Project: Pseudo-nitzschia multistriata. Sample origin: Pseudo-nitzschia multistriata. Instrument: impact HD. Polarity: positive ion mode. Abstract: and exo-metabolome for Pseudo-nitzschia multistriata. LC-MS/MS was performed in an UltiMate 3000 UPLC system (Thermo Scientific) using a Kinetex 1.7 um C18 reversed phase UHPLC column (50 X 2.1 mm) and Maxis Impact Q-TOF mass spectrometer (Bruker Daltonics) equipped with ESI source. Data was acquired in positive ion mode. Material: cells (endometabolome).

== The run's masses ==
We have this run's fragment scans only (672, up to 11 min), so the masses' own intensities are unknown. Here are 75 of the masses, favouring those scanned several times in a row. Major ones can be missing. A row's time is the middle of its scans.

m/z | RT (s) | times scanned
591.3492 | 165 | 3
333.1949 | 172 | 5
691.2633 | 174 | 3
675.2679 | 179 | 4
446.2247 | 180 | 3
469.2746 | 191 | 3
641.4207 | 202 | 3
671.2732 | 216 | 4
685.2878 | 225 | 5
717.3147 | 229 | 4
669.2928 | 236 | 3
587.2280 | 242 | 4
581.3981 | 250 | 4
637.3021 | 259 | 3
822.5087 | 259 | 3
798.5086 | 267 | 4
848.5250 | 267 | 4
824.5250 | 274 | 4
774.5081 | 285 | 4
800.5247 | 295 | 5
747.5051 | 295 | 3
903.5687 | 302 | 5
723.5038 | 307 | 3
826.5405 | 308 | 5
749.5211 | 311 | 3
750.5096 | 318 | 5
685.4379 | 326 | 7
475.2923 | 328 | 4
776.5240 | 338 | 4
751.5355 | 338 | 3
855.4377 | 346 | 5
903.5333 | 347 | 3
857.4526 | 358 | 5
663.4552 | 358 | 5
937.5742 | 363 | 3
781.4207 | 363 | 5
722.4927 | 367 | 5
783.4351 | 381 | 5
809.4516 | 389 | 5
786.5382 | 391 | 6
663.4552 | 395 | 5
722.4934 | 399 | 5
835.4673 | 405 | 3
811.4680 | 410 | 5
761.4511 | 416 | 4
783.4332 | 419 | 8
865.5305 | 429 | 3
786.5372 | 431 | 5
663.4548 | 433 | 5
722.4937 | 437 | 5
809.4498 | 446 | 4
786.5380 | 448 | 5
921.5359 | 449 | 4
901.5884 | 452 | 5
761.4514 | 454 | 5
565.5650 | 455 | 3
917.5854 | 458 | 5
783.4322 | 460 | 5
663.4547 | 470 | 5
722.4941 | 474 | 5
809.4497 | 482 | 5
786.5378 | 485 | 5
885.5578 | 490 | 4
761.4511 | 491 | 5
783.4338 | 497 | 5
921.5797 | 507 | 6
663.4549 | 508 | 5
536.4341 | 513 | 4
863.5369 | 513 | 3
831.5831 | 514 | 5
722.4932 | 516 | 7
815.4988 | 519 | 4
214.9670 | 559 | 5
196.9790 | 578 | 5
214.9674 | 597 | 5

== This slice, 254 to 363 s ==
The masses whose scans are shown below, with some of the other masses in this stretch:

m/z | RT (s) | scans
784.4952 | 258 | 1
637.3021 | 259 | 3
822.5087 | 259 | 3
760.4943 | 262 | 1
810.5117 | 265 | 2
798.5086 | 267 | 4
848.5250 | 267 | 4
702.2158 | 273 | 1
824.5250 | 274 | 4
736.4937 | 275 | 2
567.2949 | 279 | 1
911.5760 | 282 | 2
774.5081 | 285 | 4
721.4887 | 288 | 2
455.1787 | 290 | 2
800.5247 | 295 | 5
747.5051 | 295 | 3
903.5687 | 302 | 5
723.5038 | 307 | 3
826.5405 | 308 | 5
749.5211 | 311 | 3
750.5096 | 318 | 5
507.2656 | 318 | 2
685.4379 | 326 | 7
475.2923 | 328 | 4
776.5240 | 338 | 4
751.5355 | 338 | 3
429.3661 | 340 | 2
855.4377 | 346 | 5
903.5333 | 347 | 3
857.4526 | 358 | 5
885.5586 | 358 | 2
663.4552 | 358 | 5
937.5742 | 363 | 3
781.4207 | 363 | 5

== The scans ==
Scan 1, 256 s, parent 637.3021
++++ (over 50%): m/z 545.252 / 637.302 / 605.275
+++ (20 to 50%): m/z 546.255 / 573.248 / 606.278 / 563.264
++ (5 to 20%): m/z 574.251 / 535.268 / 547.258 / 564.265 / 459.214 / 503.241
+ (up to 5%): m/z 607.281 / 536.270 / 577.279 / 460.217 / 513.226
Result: C37H41N4O6+; most likely C37H40N4O6 as [M+H]+. No structure assigned. Class: Tetrapyrroles and derivatives.
Peaks:
  m/z 535.268 C30H37N3O6+•
  m/z 545.252 C31H35N3O6+•
  m/z 563.264 C34H35N4O4+ (loss of C3H6O2)
  m/z 573.248 C35H33N4O4+
  m/z 605.275 C36H37N4O5+ (loss of CH4O)
  m/z 637.302 C37H41N4O6+ precursor
Chance of each structure for C37H40N4O6 [M+H]+:
  C=Cc1c(C)c2cc3[nH]c(cc4nc(c(CC(=O)OC)c5nc(cc1[nH]2)C(C)=C5C(=O)OC)C(CCC(=O)OC)C4C)c(C)c3C=C 0.33
  C=Cc1cc2cc3[nH]c(cc4nc(cc5nc(cc1[nH]2)C(C)=C5CCC(=O)OC)C(CCC(=O)OC)=C4C)c(C)c3CCC(=O)OC 0.03
  none of these 0.64

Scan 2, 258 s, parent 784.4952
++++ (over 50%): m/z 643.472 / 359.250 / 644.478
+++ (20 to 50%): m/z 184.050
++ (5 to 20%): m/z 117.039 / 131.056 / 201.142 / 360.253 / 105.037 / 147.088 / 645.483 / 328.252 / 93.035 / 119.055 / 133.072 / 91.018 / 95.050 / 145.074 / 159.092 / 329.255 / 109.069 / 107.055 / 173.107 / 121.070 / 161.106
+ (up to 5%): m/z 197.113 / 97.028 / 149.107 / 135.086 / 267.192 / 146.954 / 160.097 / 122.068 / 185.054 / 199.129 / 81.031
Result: [M+H]+ of PE 40:10, C45H70NO8P (rule-based lipid annotation).
Peaks:
  m/z 97.028 C5H5O2+
  m/z 643.472 C43H63O4+
  m/z 644.478 C39H67NO4P+

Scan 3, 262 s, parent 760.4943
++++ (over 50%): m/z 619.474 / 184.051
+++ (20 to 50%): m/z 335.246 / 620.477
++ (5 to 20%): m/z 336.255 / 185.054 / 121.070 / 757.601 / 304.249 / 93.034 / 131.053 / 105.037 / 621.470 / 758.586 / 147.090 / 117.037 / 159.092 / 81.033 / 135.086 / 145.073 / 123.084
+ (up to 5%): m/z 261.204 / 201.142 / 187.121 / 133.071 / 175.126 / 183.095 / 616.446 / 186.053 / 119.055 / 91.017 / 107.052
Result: PE 38:8, C43H70NO8P, [M+H]+; phosphatidylethanolamine by its class-specific fragments. Sum composition; the individual chains are not resolved.
Peaks:
  m/z 81.033 C5H5O+
  m/z 93.034 C6H5O+
  m/z 304.249 C16H34NO4+
  m/z 335.246 C20H33NO3+•
  m/z 619.474 C41H63O4+

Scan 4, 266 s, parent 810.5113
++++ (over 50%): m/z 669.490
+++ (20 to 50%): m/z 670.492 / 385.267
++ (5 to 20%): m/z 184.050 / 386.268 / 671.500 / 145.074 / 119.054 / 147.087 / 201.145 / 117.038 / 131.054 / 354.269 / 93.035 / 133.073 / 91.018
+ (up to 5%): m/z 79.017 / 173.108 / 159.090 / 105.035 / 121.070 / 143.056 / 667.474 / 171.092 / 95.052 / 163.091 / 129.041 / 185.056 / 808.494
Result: Level 3: PE 42:11 | C47H72NO8P | [M+H]+.
Peaks:
  m/z 669.490 C45H65O4+

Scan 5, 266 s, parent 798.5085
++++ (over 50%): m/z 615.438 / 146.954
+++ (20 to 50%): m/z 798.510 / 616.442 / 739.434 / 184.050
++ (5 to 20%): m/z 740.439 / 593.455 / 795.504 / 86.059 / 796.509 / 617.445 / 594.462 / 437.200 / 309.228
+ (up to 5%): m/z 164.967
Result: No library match. Formula: undetermined. Precursor loses C3H9N to 739.434. Fragments with one fitting formula: 86.059 C4H8NO+.

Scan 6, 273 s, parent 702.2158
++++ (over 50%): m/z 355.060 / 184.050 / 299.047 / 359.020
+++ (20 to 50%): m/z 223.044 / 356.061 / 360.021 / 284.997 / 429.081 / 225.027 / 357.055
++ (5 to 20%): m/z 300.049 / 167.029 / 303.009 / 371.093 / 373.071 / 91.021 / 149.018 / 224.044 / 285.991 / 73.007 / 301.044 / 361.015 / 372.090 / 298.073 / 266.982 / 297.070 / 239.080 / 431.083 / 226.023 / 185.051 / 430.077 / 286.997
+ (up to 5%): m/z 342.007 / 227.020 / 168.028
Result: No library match. Formula candidates: C32H36N3O15+, score 0.32.

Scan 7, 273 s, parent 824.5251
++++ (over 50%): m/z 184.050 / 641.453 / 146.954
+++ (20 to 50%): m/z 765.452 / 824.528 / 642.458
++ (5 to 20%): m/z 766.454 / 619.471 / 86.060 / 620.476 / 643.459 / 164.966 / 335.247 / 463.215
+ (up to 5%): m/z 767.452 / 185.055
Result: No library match. Formula: undetermined. Precursor loses C3H9N to 765.452. Fragments with one fitting formula: 86.060 C4H8NO+.

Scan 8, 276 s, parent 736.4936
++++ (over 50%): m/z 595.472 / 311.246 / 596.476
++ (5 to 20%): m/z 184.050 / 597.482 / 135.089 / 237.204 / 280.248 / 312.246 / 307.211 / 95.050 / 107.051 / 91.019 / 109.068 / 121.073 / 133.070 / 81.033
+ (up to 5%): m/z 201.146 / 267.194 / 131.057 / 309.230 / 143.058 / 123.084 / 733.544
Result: Lipid: PE 36:6 (C41H70NO8P, [M+H]+).
Peaks:
  m/z 81.033 C5H5O+
  m/z 595.472 C39H63O4+

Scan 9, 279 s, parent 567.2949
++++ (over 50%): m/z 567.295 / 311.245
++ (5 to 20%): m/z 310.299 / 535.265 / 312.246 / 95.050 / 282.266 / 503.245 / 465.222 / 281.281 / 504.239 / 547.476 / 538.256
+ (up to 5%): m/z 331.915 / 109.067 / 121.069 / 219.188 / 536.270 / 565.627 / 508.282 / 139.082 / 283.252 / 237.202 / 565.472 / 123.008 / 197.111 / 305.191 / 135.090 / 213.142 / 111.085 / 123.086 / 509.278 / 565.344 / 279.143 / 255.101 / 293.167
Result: Ion formula probably C31H44NaO8+. A better scan would help confirm this.

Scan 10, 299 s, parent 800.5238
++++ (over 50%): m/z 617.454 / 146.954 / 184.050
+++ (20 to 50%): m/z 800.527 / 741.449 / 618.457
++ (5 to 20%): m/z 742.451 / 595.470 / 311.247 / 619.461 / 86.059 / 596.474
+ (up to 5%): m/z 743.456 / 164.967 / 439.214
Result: Ion formula probably C44H76NNaO8P+. Class: Glycerophospholipids.
Peaks:
  m/z 86.059 C4H8NO+
  m/z 800.527 C44H76NNaO8P+ precursor

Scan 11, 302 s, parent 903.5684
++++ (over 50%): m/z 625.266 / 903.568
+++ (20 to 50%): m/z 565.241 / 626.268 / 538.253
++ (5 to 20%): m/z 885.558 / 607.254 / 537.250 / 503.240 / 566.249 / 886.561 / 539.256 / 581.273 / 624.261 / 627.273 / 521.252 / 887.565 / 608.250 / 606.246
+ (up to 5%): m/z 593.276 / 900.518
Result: [M+H]+ of C55H74N4O7; a weak lead is C=Cc1c(C)c2cc3nc(c4c5nc(cc6[nH]c(cc1[nH]2)c(C)c6CC)C(C)=C5C(=O)OC4(O)C(=O)OC)C(CCC(=O)OCC=C(C)CCCC(C)CCCC(C)CCCC(C)C)C3C or something close to it. A better scan would help confirm this.
Peaks:
  m/z 503.240 C29H33N3O5+•
  m/z 537.250 C32H33N4O4+
  m/z 538.253 C29H36N3O7+
  m/z 607.254 C35H35N4O6+
  m/z 625.266 C35H37N4O7+
  m/z 886.561 C55H74N4O6+•
  m/z 903.568 C55H75N4O7+ precursor

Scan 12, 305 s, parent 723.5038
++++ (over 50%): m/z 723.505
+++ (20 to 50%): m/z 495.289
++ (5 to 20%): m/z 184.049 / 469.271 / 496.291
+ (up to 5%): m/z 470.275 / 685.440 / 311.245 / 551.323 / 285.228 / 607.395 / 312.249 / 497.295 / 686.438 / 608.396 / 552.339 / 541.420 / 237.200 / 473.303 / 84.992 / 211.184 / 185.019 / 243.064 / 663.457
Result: Ion formula probably C39H72NaO10+. A better scan would help confirm this.

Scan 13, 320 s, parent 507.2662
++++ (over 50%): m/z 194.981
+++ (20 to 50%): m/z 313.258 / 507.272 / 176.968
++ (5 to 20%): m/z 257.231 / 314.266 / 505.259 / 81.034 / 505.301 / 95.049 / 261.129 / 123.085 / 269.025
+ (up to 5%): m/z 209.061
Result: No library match. Formula: undetermined. Fragments with one fitting formula: 95.049 C6H7O+, 81.034 C5H5O+.

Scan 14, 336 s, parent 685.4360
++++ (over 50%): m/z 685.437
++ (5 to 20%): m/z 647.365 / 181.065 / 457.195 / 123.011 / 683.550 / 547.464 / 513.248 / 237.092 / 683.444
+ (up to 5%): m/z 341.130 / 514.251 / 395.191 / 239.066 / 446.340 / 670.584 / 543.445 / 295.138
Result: Ion formula C42H63NaO4P+; adduct and structure open. This ion alone may not settle the call.

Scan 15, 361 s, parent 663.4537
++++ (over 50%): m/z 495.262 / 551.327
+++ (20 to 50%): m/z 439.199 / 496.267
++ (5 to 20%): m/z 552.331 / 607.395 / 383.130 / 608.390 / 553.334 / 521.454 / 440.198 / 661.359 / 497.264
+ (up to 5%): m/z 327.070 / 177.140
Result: Ion formula C42H64O4P+; adduct and structure open. A better scan would help confirm this.

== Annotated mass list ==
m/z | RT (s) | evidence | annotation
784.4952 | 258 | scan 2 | PE 40:10, C45H70NO8P [M+H]+
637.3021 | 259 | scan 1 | probably C37H40N4O6 [M+H]+
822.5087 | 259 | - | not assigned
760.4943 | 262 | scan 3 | PE 38:8, C43H70NO8P [M+H]+
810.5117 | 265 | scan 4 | PE 42:11, C47H72NO8P [M+H]+
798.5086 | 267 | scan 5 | not assigned
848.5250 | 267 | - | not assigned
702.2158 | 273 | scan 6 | not assigned
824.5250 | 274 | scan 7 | not assigned
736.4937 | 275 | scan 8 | PE 36:6, C41H70NO8P [M+H]+
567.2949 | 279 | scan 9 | tentatively C31H44NaO8+
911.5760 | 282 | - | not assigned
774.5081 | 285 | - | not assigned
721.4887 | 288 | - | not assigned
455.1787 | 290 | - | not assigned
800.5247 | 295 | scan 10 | tentatively C44H76NNaO8P+
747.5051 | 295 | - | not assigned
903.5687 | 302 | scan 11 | tentatively C=Cc1c(C)c2cc3nc(c4c5nc(cc6[nH]c(cc1[nH]2)c(C)c6CC)C(C)=C5C(=O)OC4(O)C(=O)OC)C(CCC(=O)OCC=C(C)CCCC(C)CCCC(C)CCCC(C)C)C3C or an isomer, C55H74N4O7 [M+H]+
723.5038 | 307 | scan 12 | tentatively C39H72NaO10+
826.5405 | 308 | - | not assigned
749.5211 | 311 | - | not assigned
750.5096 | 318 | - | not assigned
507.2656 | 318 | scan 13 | not assigned
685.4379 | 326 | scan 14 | probably C42H63NaO4P+
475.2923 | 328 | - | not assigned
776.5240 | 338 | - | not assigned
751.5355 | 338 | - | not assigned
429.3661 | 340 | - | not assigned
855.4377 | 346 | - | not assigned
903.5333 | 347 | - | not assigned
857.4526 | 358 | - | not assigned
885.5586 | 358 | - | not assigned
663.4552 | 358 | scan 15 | probably C42H64O4P+
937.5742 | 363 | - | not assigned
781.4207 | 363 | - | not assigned